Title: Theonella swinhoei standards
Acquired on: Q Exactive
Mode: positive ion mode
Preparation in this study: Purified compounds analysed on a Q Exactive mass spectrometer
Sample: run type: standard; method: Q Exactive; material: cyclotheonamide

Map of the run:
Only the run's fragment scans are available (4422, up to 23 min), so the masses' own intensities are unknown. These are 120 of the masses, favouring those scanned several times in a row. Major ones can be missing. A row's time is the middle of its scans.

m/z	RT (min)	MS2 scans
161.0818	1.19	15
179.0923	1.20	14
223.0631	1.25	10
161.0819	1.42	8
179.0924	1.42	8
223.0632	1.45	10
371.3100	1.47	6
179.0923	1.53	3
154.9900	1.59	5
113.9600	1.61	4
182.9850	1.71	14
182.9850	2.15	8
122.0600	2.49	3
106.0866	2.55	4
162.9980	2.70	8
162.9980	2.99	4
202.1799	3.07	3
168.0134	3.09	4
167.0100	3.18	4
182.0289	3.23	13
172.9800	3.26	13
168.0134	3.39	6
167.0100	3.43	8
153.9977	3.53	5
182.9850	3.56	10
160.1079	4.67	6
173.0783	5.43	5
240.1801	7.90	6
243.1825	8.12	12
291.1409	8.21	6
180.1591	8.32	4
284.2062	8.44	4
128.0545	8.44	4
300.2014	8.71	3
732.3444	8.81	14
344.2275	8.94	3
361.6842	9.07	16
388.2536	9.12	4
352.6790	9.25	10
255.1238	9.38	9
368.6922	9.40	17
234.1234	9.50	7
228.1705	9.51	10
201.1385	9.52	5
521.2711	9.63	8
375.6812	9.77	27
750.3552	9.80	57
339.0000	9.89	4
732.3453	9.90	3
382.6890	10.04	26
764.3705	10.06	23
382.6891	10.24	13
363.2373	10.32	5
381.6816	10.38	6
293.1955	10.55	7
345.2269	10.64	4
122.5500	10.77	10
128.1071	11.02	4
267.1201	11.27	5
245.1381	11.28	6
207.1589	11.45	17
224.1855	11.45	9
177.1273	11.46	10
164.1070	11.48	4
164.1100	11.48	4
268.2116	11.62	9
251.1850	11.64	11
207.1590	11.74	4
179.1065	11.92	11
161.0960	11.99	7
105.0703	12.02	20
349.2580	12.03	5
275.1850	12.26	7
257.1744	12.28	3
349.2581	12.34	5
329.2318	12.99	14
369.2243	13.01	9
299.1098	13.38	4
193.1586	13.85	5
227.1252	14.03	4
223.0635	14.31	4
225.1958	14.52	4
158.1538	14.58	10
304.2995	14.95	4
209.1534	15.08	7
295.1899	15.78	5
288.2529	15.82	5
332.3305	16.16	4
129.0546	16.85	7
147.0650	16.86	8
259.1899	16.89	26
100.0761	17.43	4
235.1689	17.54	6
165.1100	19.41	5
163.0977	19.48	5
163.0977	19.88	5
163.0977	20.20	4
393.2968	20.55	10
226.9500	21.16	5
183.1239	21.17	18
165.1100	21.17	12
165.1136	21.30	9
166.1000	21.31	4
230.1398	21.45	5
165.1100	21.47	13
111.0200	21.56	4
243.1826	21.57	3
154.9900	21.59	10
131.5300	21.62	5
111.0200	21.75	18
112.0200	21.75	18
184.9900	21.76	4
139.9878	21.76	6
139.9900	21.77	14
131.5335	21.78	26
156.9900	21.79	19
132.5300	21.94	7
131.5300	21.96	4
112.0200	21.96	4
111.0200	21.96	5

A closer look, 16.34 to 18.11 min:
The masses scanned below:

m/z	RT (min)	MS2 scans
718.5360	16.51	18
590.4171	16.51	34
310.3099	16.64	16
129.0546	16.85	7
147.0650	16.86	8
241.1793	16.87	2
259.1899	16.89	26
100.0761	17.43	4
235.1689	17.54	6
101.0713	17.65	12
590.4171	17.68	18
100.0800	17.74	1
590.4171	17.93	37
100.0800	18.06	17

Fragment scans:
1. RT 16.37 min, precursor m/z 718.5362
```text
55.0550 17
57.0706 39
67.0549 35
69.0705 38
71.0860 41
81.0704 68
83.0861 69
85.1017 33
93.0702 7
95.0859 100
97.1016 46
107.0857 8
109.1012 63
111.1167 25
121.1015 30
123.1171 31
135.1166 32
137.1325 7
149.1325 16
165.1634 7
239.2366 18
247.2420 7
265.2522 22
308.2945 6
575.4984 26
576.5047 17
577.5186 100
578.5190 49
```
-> Lipid: PE 34:1 (C39H76NO8P, [M+H]+).
Fragment ions:
  55.0550: C4H7+
  57.0706: C4H9+
  67.0549: C5H7+
  69.0705: C5H9+
  71.0860: C5H11+
  81.0704: C6H9+
  83.0861: C6H11+
  85.1017: C6H13+
  93.0702: C7H9+
  95.0859: C7H11+
  97.1016: C7H13+
  107.0857: C8H11+
  109.1012: C8H13+
  111.1167: C8H15+
  121.1015: C9H13+
  123.1171: C9H15+
  135.1166: C10H15+
  137.1325: C10H17+
  149.1325: C11H17+
  165.1634: C12H21+
  239.2366: C16H31O+
  247.2420: C18H31+
  265.2522: C18H33O+
  308.2945: C20H38NO+
  577.5186: C37H69O4+

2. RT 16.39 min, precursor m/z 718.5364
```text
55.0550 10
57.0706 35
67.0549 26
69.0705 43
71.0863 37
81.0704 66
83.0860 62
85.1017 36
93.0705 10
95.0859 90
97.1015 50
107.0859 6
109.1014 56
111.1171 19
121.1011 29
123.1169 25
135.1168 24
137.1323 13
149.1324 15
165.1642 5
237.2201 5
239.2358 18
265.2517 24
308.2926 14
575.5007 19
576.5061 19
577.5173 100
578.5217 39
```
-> PE 34:1, C39H76NO8P, [M+H]+; phosphatidylethanolamine by its class-specific fragments. Sum composition; the individual chains are not resolved.
Fragment ions:
  55.0550: C4H7+
  57.0706: C4H9+
  67.0549: C5H7+
  69.0705: C5H9+
  71.0863: C5H11+
  81.0704: C6H9+
  83.0860: C6H11+
  85.1017: C6H13+
  93.0705: C7H9+
  95.0859: C7H11+
  97.1015: C7H13+
  107.0859: C8H11+
  109.1014: C8H13+
  111.1171: C8H15+
  121.1011: C9H13+
  123.1169: C9H15+
  135.1168: C10H15+
  137.1323: C10H17+
  149.1324: C11H17+
  165.1642: C12H21+

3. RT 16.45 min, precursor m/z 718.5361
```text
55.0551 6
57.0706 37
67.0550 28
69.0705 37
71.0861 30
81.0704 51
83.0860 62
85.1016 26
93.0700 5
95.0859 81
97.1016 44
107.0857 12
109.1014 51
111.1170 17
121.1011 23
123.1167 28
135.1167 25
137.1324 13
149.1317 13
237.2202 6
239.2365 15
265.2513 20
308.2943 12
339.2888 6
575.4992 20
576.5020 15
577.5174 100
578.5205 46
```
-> Lipid: PE 34:1 (C39H76NO8P, [M+H]+). Only the total of carbons and double bonds is known.
Fragment ions:
  55.0551: C4H7+
  57.0706: C4H9+
  67.0550: C5H7+
  69.0705: C5H9+
  71.0861: C5H11+
  81.0704: C6H9+
  83.0860: C6H11+
  85.1016: C6H13+
  93.0700: C7H9+
  95.0859: C7H11+
  97.1016: C7H13+
  107.0857: C8H11+
  109.1014: C8H13+
  111.1170: C8H15+
  121.1011: C9H13+
  123.1167: C9H15+
  135.1167: C10H15+
  137.1324: C10H17+
  239.2365: C16H31O+
  308.2943: C20H38NO+
  339.2888: C21H39O3+
  576.5020: C36H66NO4+

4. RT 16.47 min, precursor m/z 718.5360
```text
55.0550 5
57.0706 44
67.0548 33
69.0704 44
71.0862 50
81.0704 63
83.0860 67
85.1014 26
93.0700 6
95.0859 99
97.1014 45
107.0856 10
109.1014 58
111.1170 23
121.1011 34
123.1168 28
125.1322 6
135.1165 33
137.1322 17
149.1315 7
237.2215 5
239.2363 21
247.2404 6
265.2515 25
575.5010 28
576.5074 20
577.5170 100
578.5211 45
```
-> PE 34:1, C39H76NO8P, [M+H]+; phosphatidylethanolamine by its class-specific fragments. Only the total of carbons and double bonds is known.
Fragment ions:
  55.0550: C4H7+
  57.0706: C4H9+
  67.0548: C5H7+
  69.0704: C5H9+
  71.0862: C5H11+
  81.0704: C6H9+
  83.0860: C6H11+
  85.1014: C6H13+
  93.0700: C7H9+
  95.0859: C7H11+
  97.1014: C7H13+
  107.0856: C8H11+
  109.1014: C8H13+
  111.1170: C8H15+
  121.1011: C9H13+
  123.1168: C9H15+
  125.1322: C9H17+
  135.1165: C10H15+
  137.1322: C10H17+
  237.2215: C16H29O+

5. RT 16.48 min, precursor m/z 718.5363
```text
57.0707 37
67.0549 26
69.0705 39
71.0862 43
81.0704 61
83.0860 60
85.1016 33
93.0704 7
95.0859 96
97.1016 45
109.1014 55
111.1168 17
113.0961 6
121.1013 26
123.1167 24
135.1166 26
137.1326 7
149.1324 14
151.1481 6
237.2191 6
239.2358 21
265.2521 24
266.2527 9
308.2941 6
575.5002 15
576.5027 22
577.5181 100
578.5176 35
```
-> PE 34:1, C39H76NO8P, [M+H]+; phosphatidylethanolamine by its class-specific fragments. Sum composition; the individual chains are not resolved.
Fragment ions:
  57.0707: C4H9+
  67.0549: C5H7+
  69.0705: C5H9+
  71.0862: C5H11+
  81.0704: C6H9+
  83.0860: C6H11+
  85.1016: C6H13+
  93.0704: C7H9+
  95.0859: C7H11+
  97.1016: C7H13+
  109.1014: C8H13+
  111.1168: C8H15+
  113.0961: C7H13O+
  121.1013: C9H13+
  123.1167: C9H15+
  135.1166: C10H15+
  137.1326: C10H17+
  149.1324: C11H17+
  151.1481: C11H19+
  265.2521: C18H33O+
  308.2941: C20H38NO+
  576.5027: C36H66NO4+
  577.5181: C37H69O4+
  578.5176: C36H68NO4+

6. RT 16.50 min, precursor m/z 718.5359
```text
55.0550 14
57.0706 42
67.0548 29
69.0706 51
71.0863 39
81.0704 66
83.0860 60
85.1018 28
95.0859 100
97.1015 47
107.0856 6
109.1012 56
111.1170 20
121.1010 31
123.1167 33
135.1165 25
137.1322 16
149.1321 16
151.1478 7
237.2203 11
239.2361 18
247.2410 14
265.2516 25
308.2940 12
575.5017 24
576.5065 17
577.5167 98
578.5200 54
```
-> Fragments are those of a phosphatidylethanolamine. Mass fits PE 34:1, C39H76NO8P, as [M+H]+.
Fragment ions:
  55.0550: C4H7+
  57.0706: C4H9+
  67.0548: C5H7+
  69.0706: C5H9+
  71.0863: C5H11+
  81.0704: C6H9+
  83.0860: C6H11+
  85.1018: C6H13+
  95.0859: C7H11+
  97.1015: C7H13+
  107.0856: C8H11+
  109.1012: C8H13+
  111.1170: C8H15+
  121.1010: C9H13+
  123.1167: C9H15+
  135.1165: C10H15+
  137.1322: C10H17+
  149.1321: C11H17+
  151.1478: C11H19+

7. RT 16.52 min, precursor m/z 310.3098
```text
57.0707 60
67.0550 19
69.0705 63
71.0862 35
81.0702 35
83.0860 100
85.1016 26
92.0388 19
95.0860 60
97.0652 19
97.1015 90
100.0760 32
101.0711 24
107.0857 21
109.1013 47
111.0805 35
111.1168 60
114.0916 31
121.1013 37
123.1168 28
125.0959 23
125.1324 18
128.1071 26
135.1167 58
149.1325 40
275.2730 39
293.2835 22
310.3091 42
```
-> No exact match. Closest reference: FA 22:1 amide ([M+H]+ 338.3417), shifted by -28.0313 (-C2H4). Ion C20H40NO+, neutral C20H39NO. Likely change: C2H4 fewer (chain two carbons shorter).
Fragment ions:
  57.0707: C4H9+
  67.0550: C5H7+
  69.0705: C5H9+
  71.0862: C5H11+
  81.0702: C6H9+
  83.0860: C6H11+
  85.1016: C6H13+
  95.0860: C7H11+
  97.0652: C6H9O+
  97.1015: C7H13+
  100.0760: C5H10NO+
  107.0857: C8H11+
  109.1013: C8H13+
  111.0805: C7H11O+
  111.1168: C8H15+
  114.0916: C6H12NO+
  121.1013: C9H13+
  123.1168: C9H15+
  125.0959: C8H13O+
  125.1324: C9H17+
  128.1071: C7H14NO+
  135.1167: C10H15+
  149.1325: C11H17+
  275.2730: C20H35+ (H2O + NH3 lost)
  293.2835: C20H37O+ (NH3 lost)
  310.3091: precursor

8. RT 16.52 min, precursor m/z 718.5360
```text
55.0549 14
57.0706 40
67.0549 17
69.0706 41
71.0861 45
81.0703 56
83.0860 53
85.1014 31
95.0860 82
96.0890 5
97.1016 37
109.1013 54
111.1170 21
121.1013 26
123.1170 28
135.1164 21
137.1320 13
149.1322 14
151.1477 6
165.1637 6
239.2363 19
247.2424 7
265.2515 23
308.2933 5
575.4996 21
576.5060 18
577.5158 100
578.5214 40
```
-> [M+H]+ of PE 34:1, C39H76NO8P (rule-based lipid annotation). Sum composition; the individual chains are not resolved.
Fragment ions:
  55.0549: C4H7+
  57.0706: C4H9+
  67.0549: C5H7+
  69.0706: C5H9+
  71.0861: C5H11+
  81.0703: C6H9+
  83.0860: C6H11+
  85.1014: C6H13+
  95.0860: C7H11+
  97.1016: C7H13+
  109.1013: C8H13+
  111.1170: C8H15+
  121.1013: C9H13+
  123.1170: C9H15+
  135.1164: C10H15+
  137.1320: C10H17+
  149.1322: C11H17+
  151.1477: C11H19+
  165.1637: C12H21+
  239.2363: C16H31O+
  247.2424: C18H31+

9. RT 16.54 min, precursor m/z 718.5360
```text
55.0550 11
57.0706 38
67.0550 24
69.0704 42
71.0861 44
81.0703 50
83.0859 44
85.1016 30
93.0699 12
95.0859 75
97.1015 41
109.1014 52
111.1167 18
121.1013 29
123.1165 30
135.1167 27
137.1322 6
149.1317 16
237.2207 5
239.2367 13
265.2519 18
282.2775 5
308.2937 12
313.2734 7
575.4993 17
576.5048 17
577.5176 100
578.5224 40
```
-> Level 3: PE 34:1 | C39H76NO8P | [M+H]+. Only the total of carbons and double bonds is known.
Fragment ions:
  55.0550: C4H7+
  57.0706: C4H9+
  67.0550: C5H7+
  69.0704: C5H9+
  71.0861: C5H11+
  81.0703: C6H9+
  83.0859: C6H11+
  85.1016: C6H13+
  93.0699: C7H9+
  95.0859: C7H11+
  97.1015: C7H13+
  109.1014: C8H13+
  111.1167: C8H15+
  121.1013: C9H13+
  123.1165: C9H15+
  135.1167: C10H15+
  137.1322: C10H17+
  237.2207: C16H29O+
  239.2367: C16H31O+
  265.2519: C18H33O+
  313.2734: C19H37O3+
  577.5176: C37H69O4+

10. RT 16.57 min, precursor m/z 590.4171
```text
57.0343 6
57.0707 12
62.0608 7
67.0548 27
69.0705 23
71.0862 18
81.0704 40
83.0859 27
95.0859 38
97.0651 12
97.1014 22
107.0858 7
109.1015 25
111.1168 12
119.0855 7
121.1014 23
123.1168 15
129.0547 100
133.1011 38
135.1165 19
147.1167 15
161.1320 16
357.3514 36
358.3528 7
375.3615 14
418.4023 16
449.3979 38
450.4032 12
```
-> Tentative composition C31H61NO7P+. Class: Glycerophospholipids.
Fragment ions:
  57.0343: C3H5O+
  57.0707: C4H9+
  62.0608: C2H8NO+
  67.0548: C5H7+
  69.0705: C5H9+
  71.0862: C5H11+
  81.0704: C6H9+
  83.0859: C6H11+
  95.0859: C7H11+
  97.0651: C6H9O+
  97.1014: C7H13+
  107.0858: C8H11+
  109.1015: C8H13+
  111.1168: C8H15+
  119.0855: C9H11+
  121.1014: C9H13+
  123.1168: C9H15+
  129.0547: C6H9O3+
  133.1011: C10H13+
  135.1165: C10H15+
  147.1167: C11H15+
  161.1320: C12H17+
  357.3514: C26H45+
  375.3615: C26H47O+
  449.3979: C29H53O3+

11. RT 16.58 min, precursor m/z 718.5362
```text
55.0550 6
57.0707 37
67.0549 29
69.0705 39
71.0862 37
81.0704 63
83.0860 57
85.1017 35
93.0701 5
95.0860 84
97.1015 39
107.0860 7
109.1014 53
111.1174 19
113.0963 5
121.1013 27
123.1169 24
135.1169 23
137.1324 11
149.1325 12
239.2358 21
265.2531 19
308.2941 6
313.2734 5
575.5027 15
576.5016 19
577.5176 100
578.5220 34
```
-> PE 34:1, C39H76NO8P, [M+H]+; phosphatidylethanolamine by its class-specific fragments. Only the total of carbons and double bonds is known.
Fragment ions:
  55.0550: C4H7+
  57.0707: C4H9+
  67.0549: C5H7+
  69.0705: C5H9+
  71.0862: C5H11+
  81.0704: C6H9+
  83.0860: C6H11+
  85.1017: C6H13+
  93.0701: C7H9+
  95.0860: C7H11+
  97.1015: C7H13+
  107.0860: C8H11+
  109.1014: C8H13+
  111.1174: C8H15+
  113.0963: C7H13O+
  121.1013: C9H13+
  123.1169: C9H15+
  135.1169: C10H15+
  137.1324: C10H17+
  149.1325: C11H17+
  265.2531: C18H33O+
  308.2941: C20H38NO+
  313.2734: C19H37O3+
  575.5027: C37H67O4+
  576.5016: C36H66NO4+
  577.5176: C37H69O4+

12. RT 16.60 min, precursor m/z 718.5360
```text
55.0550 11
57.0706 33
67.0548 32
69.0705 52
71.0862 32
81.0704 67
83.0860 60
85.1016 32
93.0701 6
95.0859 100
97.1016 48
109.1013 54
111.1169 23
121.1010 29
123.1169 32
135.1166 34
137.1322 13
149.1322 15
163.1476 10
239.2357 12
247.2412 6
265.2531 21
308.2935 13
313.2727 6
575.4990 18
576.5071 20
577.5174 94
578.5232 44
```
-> Lipid: PE 34:1 (C39H76NO8P, [M+H]+).
Fragment ions:
  55.0550: C4H7+
  57.0706: C4H9+
  67.0548: C5H7+
  69.0705: C5H9+
  71.0862: C5H11+
  81.0704: C6H9+
  83.0860: C6H11+
  85.1016: C6H13+
  93.0701: C7H9+
  95.0859: C7H11+
  97.1016: C7H13+
  109.1013: C8H13+
  111.1169: C8H15+
  121.1010: C9H13+
  123.1169: C9H15+
  135.1166: C10H15+
  137.1322: C10H17+
  149.1322: C11H17+
  163.1476: C12H19+
  265.2531: C18H33O+

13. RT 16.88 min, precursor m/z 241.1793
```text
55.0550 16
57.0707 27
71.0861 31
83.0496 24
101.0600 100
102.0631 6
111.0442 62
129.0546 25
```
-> Ion formula C14H25O3+; adduct and structure open.
Fragment ions:
  55.0550: C4H7+
  57.0707: C4H9+
  71.0861: C5H11+
  83.0496: C5H7O+
  101.0600: C5H9O2+
  111.0442: C6H7O2+
  129.0546: C6H9O3+

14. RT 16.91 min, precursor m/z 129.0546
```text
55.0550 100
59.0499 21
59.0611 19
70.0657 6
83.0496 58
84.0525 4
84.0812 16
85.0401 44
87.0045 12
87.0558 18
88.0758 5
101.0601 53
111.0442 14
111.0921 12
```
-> Formula only (level 4): ion C6H9O3+; adduct uncertain.
Fragment ions:
  55.0550: C4H7+ (C2H2O3 lost)
  59.0499: C3H7O+ (C3H2O2 lost)
  83.0496: C5H7O+ (CH2O2 lost)
  101.0601: C5H9O2+ (CO lost)
  111.0442: C6H7O2+ (H2O lost)

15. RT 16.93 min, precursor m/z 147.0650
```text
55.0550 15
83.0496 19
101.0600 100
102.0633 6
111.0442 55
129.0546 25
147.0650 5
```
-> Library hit: adipic acid; C6H10O4; [M+H]+; C(CCCC(=O)O)C(=O)O. Regioisomers cannot be ruled out by MS2. Belongs to Fatty Acyls.
Fragment ions:
  55.0550: C4H7+ (C2H4O4 lost)
  83.0496: C5H7O+ (CH2O2 + H2O lost)
  101.0600: C5H9O2+ (CH2O2 lost)
  111.0442: C6H7O2+ (2 H2O lost)
  129.0546: C6H9O3+ (H2O lost)
  147.0650: precursor

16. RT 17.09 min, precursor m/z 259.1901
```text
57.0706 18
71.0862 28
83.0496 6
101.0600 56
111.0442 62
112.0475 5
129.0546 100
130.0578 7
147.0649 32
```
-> [M+H]+ of C14H26O4; probably Mono(2-ethylhexyl) adipate, CCCCC(CC)COC(=O)CCCCC(=O)O or a near isomer. Class: Fatty Acyls.
Chance of each structure for C14H26O4 [M+H]+:
  0.40 Mono(2-ethylhexyl) adipate, CCCCC(CC)COC(=O)CCCCC(=O)O
  0.04 Diisobutyl adipate, CC(C)COC(=O)CCCCC(=O)OCC(C)C
  0.56 something else
Fragment ions:
  57.0706: C4H9+
  71.0862: C5H11+
  83.0496: C5H7O+
  101.0600: C5H9O2+
  111.0442: C6H7O2+
  129.0546: C6H9O3+
  147.0649: C6H11O4+

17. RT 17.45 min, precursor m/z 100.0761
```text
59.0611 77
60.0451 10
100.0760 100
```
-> Ion formula C5H10NO+; adduct and structure open.

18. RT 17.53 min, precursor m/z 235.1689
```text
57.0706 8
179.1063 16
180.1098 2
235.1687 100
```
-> [M+H]+ of C15H22O2; best candidate, uncertain: 3,5-Ditert-butyl-4-hydroxybenzaldehyde, CC(C)(C)c1cc(C=O)cc(C(C)(C)C)c1O.
Chance of each structure for C15H22O2 [M+H]+:
  0.69 3,5-Ditert-butyl-4-hydroxybenzaldehyde, CC(C)(C)c1cc(C=O)cc(C(C)(C)C)c1O
  0.19 3,5-Di-tert-butylsalicylaldehyde, CC(C)(C)c1cc(C=O)c(O)c(C(C)(C)C)c1
  0.03 3,5-Di-tert-butylbenzoic acid, CC(C)(C)c1cc(C(=O)O)cc(C(C)(C)C)c1
  0.09 something else
Fragment ions:
  57.0706: C4H9+
  179.1063: C11H15O2+ (C4H8 lost)
  235.1687: precursor

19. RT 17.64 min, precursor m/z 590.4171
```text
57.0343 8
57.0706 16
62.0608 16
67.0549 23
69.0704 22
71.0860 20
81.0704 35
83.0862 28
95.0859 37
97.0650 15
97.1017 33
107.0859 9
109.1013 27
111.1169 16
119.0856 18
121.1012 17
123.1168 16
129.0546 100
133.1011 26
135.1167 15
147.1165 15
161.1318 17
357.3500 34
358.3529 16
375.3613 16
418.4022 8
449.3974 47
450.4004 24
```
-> C31H61NO7P+; most likely C31H60NO7P as [M+H]+. No structure assigned. Class: Glycerophospholipids.
Fragment ions:
  57.0343: C3H5O+
  57.0706: C4H9+
  62.0608: C2H8NO+
  67.0549: C5H7+
  69.0704: C5H9+
  71.0860: C5H11+
  81.0704: C6H9+
  83.0862: C6H11+
  95.0859: C7H11+
  97.0650: C6H9O+
  97.1017: C7H13+
  107.0859: C8H11+
  109.1013: C8H13+
  111.1169: C8H15+
  119.0856: C9H11+
  121.1012: C9H13+
  123.1168: C9H15+
  129.0546: C6H9O3+
  133.1011: C10H13+
  135.1167: C10H15+
  147.1165: C11H15+
  375.3613: C26H47O+

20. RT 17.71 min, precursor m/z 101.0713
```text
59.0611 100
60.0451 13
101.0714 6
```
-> C4H9N2O+; most likely C4H8N2O as [M+H]+. No structure assigned. Class: Carboxylic acids and derivatives.
Chance of each structure for C4H8N2O [M+H]+:
  0.20 N-(1-aminoethylidene)acetamide, CC(=O)N=C(C)N
  0.05 N-(methyliminomethyl)acetamide, CN=CNC(C)=O
  0.75 something else
Fragment ions:
  59.0611: C2H7N2+ (C2H2O lost)
  60.0451: C2H6NO+ (C2H3N lost)
  101.0714: precursor

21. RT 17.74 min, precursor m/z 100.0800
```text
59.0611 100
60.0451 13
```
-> Formula: undetermined. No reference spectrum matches.

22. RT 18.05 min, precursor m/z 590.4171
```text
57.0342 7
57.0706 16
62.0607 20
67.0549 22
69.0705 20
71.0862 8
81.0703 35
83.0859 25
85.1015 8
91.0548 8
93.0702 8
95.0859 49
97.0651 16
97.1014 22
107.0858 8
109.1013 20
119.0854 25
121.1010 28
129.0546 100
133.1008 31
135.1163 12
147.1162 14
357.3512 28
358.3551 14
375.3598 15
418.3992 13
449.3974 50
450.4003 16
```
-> C31H61NO7P+; most likely C31H60NO7P as [M+H]+. No structure assigned. Class: Glycerophospholipids.
Fragment ions:
  57.0342: C3H5O+
  57.0706: C4H9+
  62.0607: C2H8NO+
  67.0549: C5H7+
  69.0705: C5H9+
  71.0862: C5H11+
  81.0703: C6H9+
  83.0859: C6H11+
  85.1015: C6H13+
  91.0548: C7H7+
  93.0702: C7H9+
  95.0859: C7H11+
  97.0651: C6H9O+
  97.1014: C7H13+
  107.0858: C8H11+
  109.1013: C8H13+
  119.0854: C9H11+
  121.1010: C9H13+
  129.0546: C6H9O3+
  133.1008: C10H13+
  135.1163: C10H15+
  147.1162: C11H15+
  357.3512: C26H45+

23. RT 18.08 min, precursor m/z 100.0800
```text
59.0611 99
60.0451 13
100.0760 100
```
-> Formula: undetermined. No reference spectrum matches.

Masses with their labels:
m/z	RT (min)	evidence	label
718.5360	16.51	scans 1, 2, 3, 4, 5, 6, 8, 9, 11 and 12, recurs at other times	PE 34:1, C39H76NO8P [M+H]+ (perhaps background, or a peak's tail)
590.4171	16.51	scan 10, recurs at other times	tentatively C31H61NO7P+ (perhaps background, or a peak's tail)
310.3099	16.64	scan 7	probably C20H39NO [M+H]+
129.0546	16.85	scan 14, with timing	probably [M+H-H2O]+ of the molecule that gives 147.0650 (putatively adipic acid)
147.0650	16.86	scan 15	putatively adipic acid, C6H10O4 [M+H]+
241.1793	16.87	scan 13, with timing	probably [M+H-H2O]+ of the molecule that gives 259.1899 (likely Mono(2-ethylhexyl) adipate or an isomer), usually a lab contaminant
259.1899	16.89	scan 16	likely Mono(2-ethylhexyl) adipate or an isomer, C14H26O4 [M+H]+, usually a lab contaminant
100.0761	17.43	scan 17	probably C5H10NO+
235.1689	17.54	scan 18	tentatively 3,5-Ditert-butyl-4-hydroxybenzaldehyde, C15H22O2 [M+H]+, usually a lab contaminant
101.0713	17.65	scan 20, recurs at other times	probably C4H8N2O [M+H]+ (perhaps background, or a peak's tail)
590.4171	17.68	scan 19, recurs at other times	probably C31H60NO7P [M+H]+ (perhaps background, or a peak's tail)
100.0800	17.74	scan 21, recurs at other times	unknown (perhaps background, or a peak's tail)
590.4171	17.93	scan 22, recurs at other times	probably C31H60NO7P [M+H]+ (perhaps background, or a peak's tail)
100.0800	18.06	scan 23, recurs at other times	unknown (perhaps background, or a peak's tail)

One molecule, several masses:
- At 16.86 min, 2 masses probably come from one molecule, putatively adipic acid (C6H10O4): 147.0650 [M+H]+ and 129.0546 [M+H-H2O]+.
- At 16.89 min, 2 masses probably come from one molecule, likely Mono(2-ethylhexyl) adipate or an isomer (C14H26O4), usually a lab contaminant: 259.1899 [M+H]+ and 241.1793 [M+H-H2O]+.